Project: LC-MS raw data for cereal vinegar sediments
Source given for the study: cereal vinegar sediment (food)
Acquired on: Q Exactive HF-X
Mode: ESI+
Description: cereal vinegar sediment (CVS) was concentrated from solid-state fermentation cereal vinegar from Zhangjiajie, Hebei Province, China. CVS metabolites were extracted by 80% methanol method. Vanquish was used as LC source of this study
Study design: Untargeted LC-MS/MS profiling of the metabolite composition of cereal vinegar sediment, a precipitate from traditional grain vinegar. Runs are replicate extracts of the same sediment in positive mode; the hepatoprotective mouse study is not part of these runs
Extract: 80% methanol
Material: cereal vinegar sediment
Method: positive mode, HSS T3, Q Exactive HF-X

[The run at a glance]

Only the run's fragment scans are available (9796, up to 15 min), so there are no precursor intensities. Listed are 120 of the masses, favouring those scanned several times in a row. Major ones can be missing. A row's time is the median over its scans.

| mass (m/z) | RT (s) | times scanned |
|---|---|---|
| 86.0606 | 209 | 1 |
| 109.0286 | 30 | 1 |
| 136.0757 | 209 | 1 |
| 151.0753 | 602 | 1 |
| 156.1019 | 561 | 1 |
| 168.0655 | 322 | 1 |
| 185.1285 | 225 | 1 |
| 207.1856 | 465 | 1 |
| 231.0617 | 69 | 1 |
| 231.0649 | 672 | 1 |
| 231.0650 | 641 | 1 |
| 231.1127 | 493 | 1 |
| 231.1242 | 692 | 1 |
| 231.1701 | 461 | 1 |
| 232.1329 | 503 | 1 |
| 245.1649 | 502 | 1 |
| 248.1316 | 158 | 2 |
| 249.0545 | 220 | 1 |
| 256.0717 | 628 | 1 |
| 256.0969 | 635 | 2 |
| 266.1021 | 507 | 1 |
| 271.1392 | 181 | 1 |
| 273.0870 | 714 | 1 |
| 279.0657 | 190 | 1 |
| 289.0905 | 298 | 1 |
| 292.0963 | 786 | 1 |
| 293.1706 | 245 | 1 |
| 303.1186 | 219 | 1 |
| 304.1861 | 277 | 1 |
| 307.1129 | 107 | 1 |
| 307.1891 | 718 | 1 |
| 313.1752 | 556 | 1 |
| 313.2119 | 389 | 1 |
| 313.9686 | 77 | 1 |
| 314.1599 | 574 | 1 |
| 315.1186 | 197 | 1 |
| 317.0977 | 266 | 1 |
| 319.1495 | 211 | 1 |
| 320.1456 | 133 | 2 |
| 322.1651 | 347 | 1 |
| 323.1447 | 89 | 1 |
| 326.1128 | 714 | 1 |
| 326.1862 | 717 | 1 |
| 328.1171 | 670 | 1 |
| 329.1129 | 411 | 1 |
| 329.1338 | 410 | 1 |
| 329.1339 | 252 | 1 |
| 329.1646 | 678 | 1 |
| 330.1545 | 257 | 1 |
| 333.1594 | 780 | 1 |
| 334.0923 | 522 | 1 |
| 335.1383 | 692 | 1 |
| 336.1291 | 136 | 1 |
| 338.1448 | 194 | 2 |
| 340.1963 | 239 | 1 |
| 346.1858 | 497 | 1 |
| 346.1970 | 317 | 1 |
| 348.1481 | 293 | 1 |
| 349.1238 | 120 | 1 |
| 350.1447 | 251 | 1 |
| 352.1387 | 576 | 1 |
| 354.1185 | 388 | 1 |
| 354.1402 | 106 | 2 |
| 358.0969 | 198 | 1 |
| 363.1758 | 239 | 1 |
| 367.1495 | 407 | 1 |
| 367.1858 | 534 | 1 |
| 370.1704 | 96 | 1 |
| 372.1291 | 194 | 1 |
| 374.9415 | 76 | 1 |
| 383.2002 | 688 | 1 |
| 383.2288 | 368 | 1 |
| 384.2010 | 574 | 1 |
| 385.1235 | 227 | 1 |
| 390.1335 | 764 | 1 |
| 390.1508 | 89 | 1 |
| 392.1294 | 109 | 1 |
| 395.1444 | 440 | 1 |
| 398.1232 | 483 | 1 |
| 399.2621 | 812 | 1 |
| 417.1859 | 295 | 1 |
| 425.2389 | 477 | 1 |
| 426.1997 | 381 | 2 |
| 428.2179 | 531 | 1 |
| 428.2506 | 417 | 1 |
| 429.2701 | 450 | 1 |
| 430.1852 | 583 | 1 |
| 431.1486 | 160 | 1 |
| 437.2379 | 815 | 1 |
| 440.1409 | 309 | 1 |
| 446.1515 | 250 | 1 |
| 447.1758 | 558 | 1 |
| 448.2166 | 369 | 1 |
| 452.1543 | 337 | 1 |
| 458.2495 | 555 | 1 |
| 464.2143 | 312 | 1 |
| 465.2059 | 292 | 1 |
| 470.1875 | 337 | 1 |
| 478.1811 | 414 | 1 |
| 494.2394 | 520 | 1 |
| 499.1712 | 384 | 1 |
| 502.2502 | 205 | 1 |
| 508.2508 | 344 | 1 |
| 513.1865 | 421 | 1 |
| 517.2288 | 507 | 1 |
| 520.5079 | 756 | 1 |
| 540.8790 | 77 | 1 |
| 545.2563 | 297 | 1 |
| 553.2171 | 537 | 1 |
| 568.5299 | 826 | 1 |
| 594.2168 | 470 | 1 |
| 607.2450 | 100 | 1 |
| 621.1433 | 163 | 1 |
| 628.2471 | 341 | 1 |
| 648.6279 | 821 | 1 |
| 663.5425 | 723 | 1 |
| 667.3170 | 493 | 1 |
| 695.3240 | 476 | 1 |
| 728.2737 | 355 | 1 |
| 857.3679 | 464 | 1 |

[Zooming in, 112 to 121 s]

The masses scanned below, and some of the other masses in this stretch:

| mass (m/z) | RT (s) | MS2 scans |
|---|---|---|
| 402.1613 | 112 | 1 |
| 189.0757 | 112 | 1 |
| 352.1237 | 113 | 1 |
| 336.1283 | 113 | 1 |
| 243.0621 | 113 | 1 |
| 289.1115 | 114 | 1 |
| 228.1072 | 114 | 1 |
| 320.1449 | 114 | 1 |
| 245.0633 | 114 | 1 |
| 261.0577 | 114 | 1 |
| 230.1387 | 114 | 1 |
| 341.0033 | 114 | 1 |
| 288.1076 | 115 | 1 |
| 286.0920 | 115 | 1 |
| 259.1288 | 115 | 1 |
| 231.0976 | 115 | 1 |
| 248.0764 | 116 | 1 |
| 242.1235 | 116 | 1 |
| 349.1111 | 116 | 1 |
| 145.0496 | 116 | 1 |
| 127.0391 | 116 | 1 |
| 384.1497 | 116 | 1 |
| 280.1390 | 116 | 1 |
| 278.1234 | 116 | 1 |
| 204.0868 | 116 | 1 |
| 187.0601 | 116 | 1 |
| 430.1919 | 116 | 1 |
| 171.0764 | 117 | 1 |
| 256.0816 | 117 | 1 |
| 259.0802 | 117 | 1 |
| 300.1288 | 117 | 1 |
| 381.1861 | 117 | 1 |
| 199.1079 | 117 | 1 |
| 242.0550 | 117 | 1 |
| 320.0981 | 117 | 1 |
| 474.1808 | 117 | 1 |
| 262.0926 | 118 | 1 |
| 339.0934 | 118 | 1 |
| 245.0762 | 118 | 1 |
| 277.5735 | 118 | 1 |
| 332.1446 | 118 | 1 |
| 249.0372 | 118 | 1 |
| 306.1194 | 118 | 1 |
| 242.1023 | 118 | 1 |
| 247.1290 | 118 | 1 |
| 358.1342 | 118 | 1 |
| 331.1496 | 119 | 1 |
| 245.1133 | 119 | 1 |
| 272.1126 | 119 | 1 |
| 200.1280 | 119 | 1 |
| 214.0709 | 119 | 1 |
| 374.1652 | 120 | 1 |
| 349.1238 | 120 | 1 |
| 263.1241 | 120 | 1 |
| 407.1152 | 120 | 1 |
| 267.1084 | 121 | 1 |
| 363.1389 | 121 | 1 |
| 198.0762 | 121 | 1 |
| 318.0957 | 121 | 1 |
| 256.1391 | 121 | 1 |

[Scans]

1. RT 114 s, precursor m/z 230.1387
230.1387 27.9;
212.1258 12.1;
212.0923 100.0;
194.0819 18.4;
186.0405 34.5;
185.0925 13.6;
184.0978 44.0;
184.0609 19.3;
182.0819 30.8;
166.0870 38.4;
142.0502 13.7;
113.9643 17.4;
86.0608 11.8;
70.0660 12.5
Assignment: Ion formula probably C11H20NO4+.

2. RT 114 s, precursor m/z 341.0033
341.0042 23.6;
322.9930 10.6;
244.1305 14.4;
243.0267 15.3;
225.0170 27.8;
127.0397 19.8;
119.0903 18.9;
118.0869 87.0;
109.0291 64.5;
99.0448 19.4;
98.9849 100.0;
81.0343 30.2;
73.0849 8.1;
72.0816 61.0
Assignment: Mass differences fit H3PO4 to 243.0267. Fragments with one fitting formula: 127.0397 C6H7O3+, 118.0869 C5H12NO2+, 109.0291 C6H5O2+, 99.0448 C5H7O2+, 81.0343 C5H5O+, 72.0816 C4H10N+.

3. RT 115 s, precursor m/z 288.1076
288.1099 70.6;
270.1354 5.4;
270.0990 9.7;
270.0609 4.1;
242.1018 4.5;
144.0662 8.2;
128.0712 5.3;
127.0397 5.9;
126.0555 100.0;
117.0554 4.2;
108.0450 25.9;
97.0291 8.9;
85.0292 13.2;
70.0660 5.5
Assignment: Composition C12H18NO7+; not identified further. (p = 1.00).
Peak formulas, by exact mass:
  70.0660 C4H8N+
  85.0292 C4H5O2+
  97.0291 C5H5O2+
  108.0450 C6H6NO+
  117.0554 C5H9O3+
  126.0555 C6H8NO2+
  127.0397 C6H7O3+
  128.0712 C6H10NO2+
  144.0662 C6H10NO3+
  270.0990 C12H16NO6+ loss of H2O
  288.1099 C12H18NO7+ (precursor)

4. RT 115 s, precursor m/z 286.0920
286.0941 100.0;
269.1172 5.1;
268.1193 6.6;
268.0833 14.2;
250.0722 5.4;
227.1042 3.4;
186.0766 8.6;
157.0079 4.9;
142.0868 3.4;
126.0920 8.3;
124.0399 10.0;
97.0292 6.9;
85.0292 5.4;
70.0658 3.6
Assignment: Composition C12H16NO7+; not identified further. (p = 0.99).
Peak formulas, by exact mass:
  70.0658 C4H8N+
  85.0292 C4H5O2+
  97.0292 C5H5O2+
  124.0399 C6H6NO2+
  126.0920 C7H12NO+
  142.0868 C7H12NO2+
  186.0766 C8H12NO4+
  250.0722 C12H12NO5+ loss of 2 H2O
  268.0833 C12H14NO6+ loss of H2O
  286.0941 C12H16NO7+ (precursor)

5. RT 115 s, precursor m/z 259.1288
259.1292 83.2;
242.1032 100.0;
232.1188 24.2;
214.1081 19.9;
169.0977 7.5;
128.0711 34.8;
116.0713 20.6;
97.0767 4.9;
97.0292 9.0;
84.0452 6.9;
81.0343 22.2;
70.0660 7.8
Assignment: Composition C11H19N2O5+; not identified further. (p = 1.00).
Peak formulas, by exact mass:
  70.0660 C4H8N+
  81.0343 C5H5O+
  84.0452 C4H6NO+
  97.0292 C5H5O2+
  97.0767 C5H9N2+
  116.0713 C5H10NO2+
  128.0711 C6H10NO2+
  169.0977 C8H13N2O2+ loss of C3H6O3
  214.1081 C10H16NO4+ loss of CH3NO
  232.1188 C10H18NO5+ loss of HCN
  242.1032 C11H16NO5+ loss of NH3
  259.1292 C11H19N2O5+ (precursor)

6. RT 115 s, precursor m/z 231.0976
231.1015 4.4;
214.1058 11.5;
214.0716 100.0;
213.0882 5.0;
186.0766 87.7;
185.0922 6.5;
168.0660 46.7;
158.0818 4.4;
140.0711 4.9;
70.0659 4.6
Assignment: Likely formula C9H14N2O5 ([M+H]+, ion C9H15N2O5+). (p = 0.86).
Peak formulas, by exact mass:
  70.0659 C4H8N+
  140.0711 C7H10NO2+ loss of C2H5NO3
  158.0818 C7H12NO3+ loss of C2H3NO2
  168.0660 C8H10NO3+ loss of CH5NO2
  185.0922 C8H13N2O3+ loss of CH2O2
  186.0766 C8H12NO4+ loss of CH3NO
  213.0882 C9H13N2O4+ loss of H2O
  214.0716 C9H12NO5+ loss of NH3

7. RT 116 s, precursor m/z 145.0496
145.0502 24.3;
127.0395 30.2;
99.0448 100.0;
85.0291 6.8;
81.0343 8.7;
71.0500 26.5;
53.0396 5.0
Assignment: Composition C6H9O4+; not identified further. (p = 1.00).
Peak formulas, by exact mass:
  53.0396 C4H5+ loss of C2H4O4
  71.0500 C4H7O+ loss of C2H2O3
  81.0343 C5H5O+ loss of CH2O2 + H2O
  85.0291 C4H5O2+ loss of C2H4O2
  99.0448 C5H7O2+ loss of CH2O2
  127.0395 C6H7O3+ loss of H2O
  145.0502 C6H9O4+ (precursor)

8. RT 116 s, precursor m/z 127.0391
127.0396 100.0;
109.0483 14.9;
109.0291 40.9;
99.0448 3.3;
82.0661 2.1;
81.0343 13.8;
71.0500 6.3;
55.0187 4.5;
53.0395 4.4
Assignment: Composition C6H7O3+; not identified further. Possibly formed in the source. (p = 1.00).
Peak formulas, by exact mass:
  53.0395 C4H5+ loss of C2H2O3
  55.0187 C3H3O+ loss of C3H4O2
  71.0500 C4H7O+ loss of C2O2
  81.0343 C5H5O+ loss of CH2O2
  99.0448 C5H7O2+ loss of CO
  109.0291 C6H5O2+ loss of H2O
  127.0396 C6H7O3+ (precursor)

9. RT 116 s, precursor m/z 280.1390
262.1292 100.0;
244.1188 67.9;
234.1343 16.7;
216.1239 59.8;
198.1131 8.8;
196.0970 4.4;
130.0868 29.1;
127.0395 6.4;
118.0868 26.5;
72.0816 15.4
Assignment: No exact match. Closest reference: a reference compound, CC(C)CC(NC(C=O)C(O)C(O)C(O)CO)C(=O)O ([M+H]+ 294.1547), shifted by -14.0157 (-CH2). So [M+H]+ of C11H21NO7. The scaffold is a hypothesis.
Peak formulas, by exact mass:
  72.0816 C4H10N+
  118.0868 C5H12NO2+
  127.0395 C6H7O3+
  196.0970 C10H14NO3+
  198.1131 C10H16NO3+
  216.1239 C10H18NO4+ loss of CH2O2 + H2O
  234.1343 C10H20NO5+ loss of CH2O2
  244.1188 C11H18NO5+ loss of 2 H2O
  262.1292 C11H20NO6+ loss of H2O

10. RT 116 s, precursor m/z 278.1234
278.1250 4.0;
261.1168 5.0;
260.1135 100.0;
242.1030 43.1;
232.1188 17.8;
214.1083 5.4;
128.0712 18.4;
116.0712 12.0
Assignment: Likely formula C11H19NO7 ([M+H]+, ion C11H20NO7+). (p = 0.99).
Chance of each structure for C11H19NO7 [M+H]+:
  N-(1-Deoxy-1-fructosyl)proline, O=C(O)C1CCCN1CC1(O)OC(CO)C(O)C1O, p=27%
  O=C(O)C1CCCN1CC1(O)OCC(O)C(O)C1O, p=16%
  O=C(OCC1OC(O)C(O)C(O)C1O)C1CCCN1, p=4%
  O=CC(O)C(O)C(O)C(O)CN1CCCC1C(=O)O (in silico), p=4%
  other, p=49%
Peak formulas, by exact mass:
  116.0712 C5H10NO2+
  128.0712 C6H10NO2+
  214.1083 C10H16NO4+ loss of CH2O2 + H2O
  232.1188 C10H18NO5+ loss of CH2O2
  242.1030 C11H16NO5+ loss of 2 H2O
  260.1135 C11H18NO6+ loss of H2O
  278.1250 C11H20NO7+ (precursor)

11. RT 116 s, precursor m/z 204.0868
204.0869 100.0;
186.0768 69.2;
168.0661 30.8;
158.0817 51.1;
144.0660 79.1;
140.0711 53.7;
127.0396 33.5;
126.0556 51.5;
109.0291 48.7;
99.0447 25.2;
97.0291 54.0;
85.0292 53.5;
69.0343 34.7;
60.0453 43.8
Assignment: Composition C8H14NO5+; not identified further. (p = 1.00).
Peak formulas, by exact mass:
  60.0453 C2H6NO+
  69.0343 C4H5O+
  85.0292 C4H5O2+
  97.0291 C5H5O2+
  99.0447 C5H7O2+
  109.0291 C6H5O2+
  126.0556 C6H8NO2+ loss of C2H6O3
  127.0396 C6H7O3+ loss of C2H7NO2
  140.0711 C7H10NO2+ loss of CH2O2 + H2O
  144.0660 C6H10NO3+ loss of C2H4O2
  158.0817 C7H12NO3+ loss of CH2O2
  168.0661 C8H10NO3+ loss of 2 H2O
  186.0768 C8H12NO4+ loss of H2O
  204.0869 C8H14NO5+ (precursor)

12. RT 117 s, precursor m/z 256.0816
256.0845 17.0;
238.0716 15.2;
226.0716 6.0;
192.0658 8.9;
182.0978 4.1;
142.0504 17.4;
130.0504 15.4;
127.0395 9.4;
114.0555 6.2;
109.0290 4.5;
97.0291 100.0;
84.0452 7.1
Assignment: Composition C11H14NO6+; not identified further. (p = 0.99).
Peak formulas, by exact mass:
  84.0452 C4H6NO+
  97.0291 C5H5O2+
  109.0290 C6H5O2+
  114.0555 C5H8NO2+
  127.0395 C6H7O3+
  130.0504 C5H8NO3+
  142.0504 C6H8NO3+
  192.0658 C10H10NO3+ loss of CH2O2 + H2O
  226.0716 C10H12NO5+ loss of CH2O
  238.0716 C11H12NO5+ loss of H2O
  256.0845 C11H14NO6+ (precursor)

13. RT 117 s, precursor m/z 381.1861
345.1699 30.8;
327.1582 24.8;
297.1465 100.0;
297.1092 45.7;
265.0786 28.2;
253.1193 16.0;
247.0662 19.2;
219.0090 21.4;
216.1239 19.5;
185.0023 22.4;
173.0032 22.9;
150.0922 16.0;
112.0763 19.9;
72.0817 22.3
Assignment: Ion formula probably C15H29N2O9+. This spectrum alone may not be enough to confirm it. (p = 0.71).
Peak formulas, by exact mass:
  72.0817 C4H10N+
  112.0763 C6H10NO+
  150.0922 C9H12NO+
  216.1239 C10H18NO4+
  253.1193 C12H17N2O4+
  297.1092 C13H17N2O6+
  297.1465 C14H21N2O5+

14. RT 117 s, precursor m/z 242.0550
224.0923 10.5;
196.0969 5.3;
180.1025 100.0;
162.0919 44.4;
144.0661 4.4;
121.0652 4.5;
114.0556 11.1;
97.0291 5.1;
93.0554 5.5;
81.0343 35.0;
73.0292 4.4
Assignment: Fragments with one fitting formula: 97.0291 C5H5O2+, 93.0554 C3H9O3+, 81.0343 C5H5O+.

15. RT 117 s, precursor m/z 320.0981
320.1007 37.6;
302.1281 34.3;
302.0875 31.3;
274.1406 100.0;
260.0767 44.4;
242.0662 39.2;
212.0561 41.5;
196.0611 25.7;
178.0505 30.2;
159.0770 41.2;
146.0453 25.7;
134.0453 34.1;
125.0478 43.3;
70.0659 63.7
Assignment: Composition C12H18NO9+; not identified further. (p = 0.98).
Peak formulas, by exact mass:
  70.0659 C4H8N+
  125.0478 C6H7NO2+•
  134.0453 C4H8NO4+
  146.0453 C5H8NO4+
  178.0505 C9H8NO3+
  196.0611 C9H10NO4+
  212.0561 C9H10NO5+
  242.0662 C10H12NO6+ loss of C2H6O3
  260.0767 C10H14NO7+ loss of C2H4O2
  302.0875 C12H16NO8+ loss of H2O
  320.1007 C12H18NO9+ (precursor)

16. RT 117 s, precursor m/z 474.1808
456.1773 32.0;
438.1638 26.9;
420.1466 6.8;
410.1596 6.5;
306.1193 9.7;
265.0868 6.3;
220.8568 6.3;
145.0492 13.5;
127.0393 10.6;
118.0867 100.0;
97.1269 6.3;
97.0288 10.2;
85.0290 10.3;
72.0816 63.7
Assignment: Fragments with one fitting formula: 127.0393 C6H7O3+, 118.0867 C5H12NO2+, 97.0288 C5H5O2+, 85.0290 C4H5O2+, 72.0816 C4H10N+.

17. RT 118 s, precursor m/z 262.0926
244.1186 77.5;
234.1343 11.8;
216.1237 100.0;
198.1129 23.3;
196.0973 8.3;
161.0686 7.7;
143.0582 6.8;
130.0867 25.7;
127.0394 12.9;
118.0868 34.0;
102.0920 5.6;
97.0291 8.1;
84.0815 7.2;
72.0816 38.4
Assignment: Fragments with one fitting formula: 130.0867 C6H12NO2+, 127.0394 C6H7O3+, 118.0868 C5H12NO2+, 102.0920 C5H12NO+, 97.0291 C5H5O2+, 84.0815 C5H10N+, 72.0816 C4H10N+.

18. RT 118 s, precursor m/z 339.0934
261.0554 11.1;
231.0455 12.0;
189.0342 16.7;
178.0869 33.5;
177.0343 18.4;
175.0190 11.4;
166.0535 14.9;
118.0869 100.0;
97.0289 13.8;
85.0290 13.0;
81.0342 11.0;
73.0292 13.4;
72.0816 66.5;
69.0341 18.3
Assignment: Ion formula probably C13H15N4O7+. (p = 0.54).
Peak formulas, by exact mass:
  69.0341 C4H5O+
  72.0816 C4H10N+
  73.0292 C3H5O2+
  81.0342 C5H5O+
  85.0290 C4H5O2+
  97.0289 C5H5O2+
  166.0535 C11H6N2+•
  178.0869 C10H12NO2+

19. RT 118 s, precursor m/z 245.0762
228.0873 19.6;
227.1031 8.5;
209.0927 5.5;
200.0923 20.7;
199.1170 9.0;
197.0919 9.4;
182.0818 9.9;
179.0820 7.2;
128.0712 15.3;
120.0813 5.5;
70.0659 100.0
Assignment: Fragments with one fitting formula: 128.0712 C6H10NO2+, 120.0813 C8H10N+, 70.0659 C4H8N+. Possible markers: 70.0659 (proline immonium). Formula candidates: C9H13N2O6+, score 0.22.

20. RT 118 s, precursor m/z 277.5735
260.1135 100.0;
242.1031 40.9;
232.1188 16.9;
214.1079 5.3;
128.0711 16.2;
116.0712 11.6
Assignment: No annotation.

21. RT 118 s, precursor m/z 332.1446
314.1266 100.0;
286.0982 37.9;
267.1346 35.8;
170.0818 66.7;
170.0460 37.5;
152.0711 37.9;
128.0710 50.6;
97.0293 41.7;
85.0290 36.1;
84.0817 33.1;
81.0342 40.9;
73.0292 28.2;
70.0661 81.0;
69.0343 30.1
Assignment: Fragments with one fitting formula: 170.0818 C8H12NO3+, 152.0711 C8H10NO2+, 128.0710 C6H10NO2+, 97.0293 C5H5O2+, 85.0290 C4H5O2+, 84.0817 C5H10N+, 81.0342 C5H5O+, 73.0292 C3H5O2+, 69.0343 C4H5O+. Possible markers: 84.0817 (lysine or pipecolate immonium).

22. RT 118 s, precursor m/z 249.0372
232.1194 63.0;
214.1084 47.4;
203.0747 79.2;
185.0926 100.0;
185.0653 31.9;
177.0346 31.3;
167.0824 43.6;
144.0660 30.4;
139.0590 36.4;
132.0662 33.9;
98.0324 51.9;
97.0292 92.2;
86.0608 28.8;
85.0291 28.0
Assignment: Fragments with one fitting formula: 144.0660 C6H10NO3+, 132.0662 C5H10NO3+, 97.0292 C5H5O2+, 86.0608 C4H8NO+, 85.0291 C4H5O2+.

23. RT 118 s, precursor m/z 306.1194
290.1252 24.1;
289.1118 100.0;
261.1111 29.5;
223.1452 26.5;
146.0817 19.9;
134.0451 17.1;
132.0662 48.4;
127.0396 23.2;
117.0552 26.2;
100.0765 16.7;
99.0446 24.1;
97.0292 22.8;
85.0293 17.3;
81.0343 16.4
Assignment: Ion formula probably C12H20NO8+. This spectrum alone may not be enough to confirm it. (p = 0.62).
Peak formulas, by exact mass:
  81.0343 C5H5O+
  85.0293 C4H5O2+
  97.0292 C5H5O2+
  99.0446 C5H7O2+
  100.0765 C5H10NO+
  117.0552 C5H9O3+
  127.0396 C6H7O3+
  132.0662 C5H10NO3+
  134.0451 C4H8NO4+
  146.0817 C6H12NO3+

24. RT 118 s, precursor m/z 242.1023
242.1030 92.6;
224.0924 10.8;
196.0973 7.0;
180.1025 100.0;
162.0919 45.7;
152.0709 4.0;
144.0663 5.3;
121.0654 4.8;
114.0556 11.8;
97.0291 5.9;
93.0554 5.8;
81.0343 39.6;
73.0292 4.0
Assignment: Composition C11H16NO5+; not identified further. (p = 1.00).
Peak formulas, by exact mass:
  73.0292 C3H5O2+
  81.0343 C5H5O+
  93.0554 C3H9O3+
  97.0291 C5H5O2+
  114.0556 C5H8NO2+
  121.0654 C8H9O+
  144.0663 C6H10NO3+ loss of C5H6O2
  152.0709 C8H10NO2+ loss of C3H6O3
  162.0919 C10H12NO+ loss of CH4O4
  180.1025 C10H14NO2+ loss of CH2O3
  196.0973 C10H14NO3+ loss of CH2O2
  224.0924 C11H14NO4+ loss of H2O
  242.1030 C11H16NO5+ (precursor)

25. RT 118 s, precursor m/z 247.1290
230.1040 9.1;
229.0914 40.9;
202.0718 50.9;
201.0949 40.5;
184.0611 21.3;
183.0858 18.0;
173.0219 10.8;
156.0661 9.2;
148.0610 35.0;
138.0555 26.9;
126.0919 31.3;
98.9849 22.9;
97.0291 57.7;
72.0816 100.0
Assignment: Likely formula C10H18N2O5 ([M+H]+, ion C10H19N2O5+). (p = 0.96). Likely class: Carboxylic acids and derivatives.
Peak formulas, by exact mass:
  72.0816 C4H10N+
  97.0291 C5H5O2+
  126.0919 C7H12NO+
  138.0555 C7H8NO2+
  148.0610 C5H10NO4+ loss of C5H9NO
  156.0661 C7H10NO3+ loss of C3H9NO2
  184.0611 C8H10NO4+
  202.0718 C8H12NO5+ loss of C2H7N
  230.1040 C10H16NO5+ loss of NH3

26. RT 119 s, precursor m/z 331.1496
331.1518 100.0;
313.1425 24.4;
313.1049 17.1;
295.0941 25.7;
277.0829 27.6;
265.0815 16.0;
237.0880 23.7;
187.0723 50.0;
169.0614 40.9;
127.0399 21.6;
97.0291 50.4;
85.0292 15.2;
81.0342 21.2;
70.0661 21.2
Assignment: Ion formula probably C14H23N2O7+. (p = 0.52).
Peak formulas, by exact mass:
  70.0661 C4H8N+
  81.0342 C5H5O+
  85.0292 C4H5O2+
  97.0291 C5H5O2+
  127.0399 C6H7O3+
  169.0614 C7H9N2O3+
  187.0723 C7H11N2O4+
  237.0880 C11H13N2O4+
  331.1518 C14H23N2O7+ (precursor)

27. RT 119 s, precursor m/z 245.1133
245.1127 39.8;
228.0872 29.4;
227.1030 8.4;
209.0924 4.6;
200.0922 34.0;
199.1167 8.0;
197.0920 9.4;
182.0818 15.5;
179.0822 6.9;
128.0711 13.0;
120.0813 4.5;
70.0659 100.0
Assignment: Composition C10H17N2O5+; not identified further. (p = 1.00).
Peak formulas, by exact mass:
  70.0659 C4H8N+
  120.0813 C8H10N+
  128.0711 C6H10NO2+
  179.0822 C9H11N2O2+
  182.0818 C9H12NO3+ loss of CH5NO2
  197.0920 C9H13N2O3+ loss of CH4O2
  200.0922 C9H14NO4+ loss of CH3NO
  209.0924 C10H13N2O3+ loss of 2 H2O
  227.1030 C10H15N2O4+ loss of H2O
  228.0872 C10H14NO5+ loss of NH3
  245.1127 C10H17N2O5+ (precursor)

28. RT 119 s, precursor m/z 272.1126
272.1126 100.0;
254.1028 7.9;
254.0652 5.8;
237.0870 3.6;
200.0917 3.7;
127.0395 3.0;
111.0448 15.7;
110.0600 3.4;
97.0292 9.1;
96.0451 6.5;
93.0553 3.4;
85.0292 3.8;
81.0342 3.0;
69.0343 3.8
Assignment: Composition C12H18NO6+; not identified further. (p = 0.99).
Peak formulas, by exact mass:
  69.0343 C4H5O+
  81.0342 C5H5O+
  85.0292 C4H5O2+
  93.0553 C3H9O3+
  96.0451 C5H6NO+
  97.0292 C5H5O2+
  110.0600 C6H8NO+
  111.0448 C6H7O2+
  127.0395 C6H7O3+
  200.0917 C9H14NO4+ loss of C3H4O2
  254.1028 C12H16NO5+ loss of H2O
  272.1126 C12H18NO6+ (precursor)

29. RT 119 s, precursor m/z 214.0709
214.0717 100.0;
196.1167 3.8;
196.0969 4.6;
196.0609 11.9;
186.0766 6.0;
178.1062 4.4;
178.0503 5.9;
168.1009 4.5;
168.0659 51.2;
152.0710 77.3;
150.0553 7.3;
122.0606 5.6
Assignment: Likely formula C9H11NO5 ([M+H]+, ion C9H12NO5+). (p = 0.95).
Peak formulas, by exact mass:
  122.0606 C7H8NO+ loss of C2H4O4
  150.0553 C8H8NO2+ loss of CH2O2 + H2O
  152.0710 C8H10NO2+ loss of CH2O3
  168.0659 C8H10NO3+ loss of CH2O2
  178.0503 C9H8NO3+ loss of 2 H2O
  186.0766 C8H12NO4+ loss of CO
  196.0609 C9H10NO4+ loss of H2O
  214.0717 C9H12NO5+ (precursor)

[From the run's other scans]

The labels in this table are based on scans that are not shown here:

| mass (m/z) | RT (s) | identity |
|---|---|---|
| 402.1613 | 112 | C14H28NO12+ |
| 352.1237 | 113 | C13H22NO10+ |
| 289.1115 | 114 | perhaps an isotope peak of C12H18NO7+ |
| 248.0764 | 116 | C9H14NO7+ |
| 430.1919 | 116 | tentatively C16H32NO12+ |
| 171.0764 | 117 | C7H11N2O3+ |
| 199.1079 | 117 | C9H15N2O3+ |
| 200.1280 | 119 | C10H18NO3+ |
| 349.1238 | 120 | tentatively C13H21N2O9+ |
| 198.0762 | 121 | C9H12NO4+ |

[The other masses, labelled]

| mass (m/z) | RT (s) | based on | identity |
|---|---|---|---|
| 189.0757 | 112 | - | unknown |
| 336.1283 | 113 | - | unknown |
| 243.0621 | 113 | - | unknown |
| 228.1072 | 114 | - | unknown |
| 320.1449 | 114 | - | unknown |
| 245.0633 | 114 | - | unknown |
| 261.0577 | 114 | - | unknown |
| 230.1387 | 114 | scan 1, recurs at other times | tentatively C11H20NO4+ (perhaps background, or a peak's tail) |
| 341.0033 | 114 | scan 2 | unknown |
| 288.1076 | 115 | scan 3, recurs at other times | C12H18NO7+ (perhaps background, or a peak's tail) |
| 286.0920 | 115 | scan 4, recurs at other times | C12H16NO7+ (perhaps background, or a peak's tail) |
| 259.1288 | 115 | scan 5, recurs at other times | C11H19N2O5+ (perhaps background, or a peak's tail) |
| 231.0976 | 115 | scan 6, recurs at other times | probably C9H14N2O5 [M+H]+ (perhaps background, or a peak's tail) |
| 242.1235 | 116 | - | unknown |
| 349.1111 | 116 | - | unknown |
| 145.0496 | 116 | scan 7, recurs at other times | C6H9O4+ (perhaps background, or a peak's tail) |
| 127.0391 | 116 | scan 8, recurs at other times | C6H7O3+ (perhaps background, or a peak's tail) |
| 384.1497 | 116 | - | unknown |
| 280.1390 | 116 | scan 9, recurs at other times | probably C11H21NO7 [M+H]+ (perhaps background, or a peak's tail) |
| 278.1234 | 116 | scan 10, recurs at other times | probably C11H19NO7 [M+H]+ (perhaps background, or a peak's tail) |
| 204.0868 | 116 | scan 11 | C8H14NO5+ |
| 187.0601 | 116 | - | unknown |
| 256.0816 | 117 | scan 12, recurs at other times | C11H14NO6+ (perhaps background, or a peak's tail) |
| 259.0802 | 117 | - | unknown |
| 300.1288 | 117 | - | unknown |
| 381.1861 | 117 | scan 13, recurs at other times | tentatively C15H29N2O9+ (perhaps background, or a peak's tail) |
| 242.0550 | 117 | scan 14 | unknown |
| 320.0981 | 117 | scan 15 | C12H18NO9+ |
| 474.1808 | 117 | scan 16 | unknown |
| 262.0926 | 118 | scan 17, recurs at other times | unknown (perhaps background, or a peak's tail) |
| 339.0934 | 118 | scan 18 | tentatively C13H15N4O7+ |
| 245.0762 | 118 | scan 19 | unknown |
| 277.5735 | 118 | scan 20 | unknown |
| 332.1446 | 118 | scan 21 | unknown |
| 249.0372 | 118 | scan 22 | unknown |
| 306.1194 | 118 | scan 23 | tentatively C12H20NO8+ |
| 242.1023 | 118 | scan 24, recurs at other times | C11H16NO5+ (perhaps background, or a peak's tail) |
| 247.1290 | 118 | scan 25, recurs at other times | probably C10H18N2O5 [M+H]+ (perhaps background, or a peak's tail) |
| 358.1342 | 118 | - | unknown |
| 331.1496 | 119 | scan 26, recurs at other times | tentatively C14H23N2O7+ (perhaps background, or a peak's tail) |
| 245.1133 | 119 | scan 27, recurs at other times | C10H17N2O5+ (perhaps background, or a peak's tail) |
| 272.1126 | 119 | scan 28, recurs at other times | C12H18NO6+ (perhaps background, or a peak's tail) |
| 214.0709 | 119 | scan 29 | probably C9H11NO5 [M+H]+ |
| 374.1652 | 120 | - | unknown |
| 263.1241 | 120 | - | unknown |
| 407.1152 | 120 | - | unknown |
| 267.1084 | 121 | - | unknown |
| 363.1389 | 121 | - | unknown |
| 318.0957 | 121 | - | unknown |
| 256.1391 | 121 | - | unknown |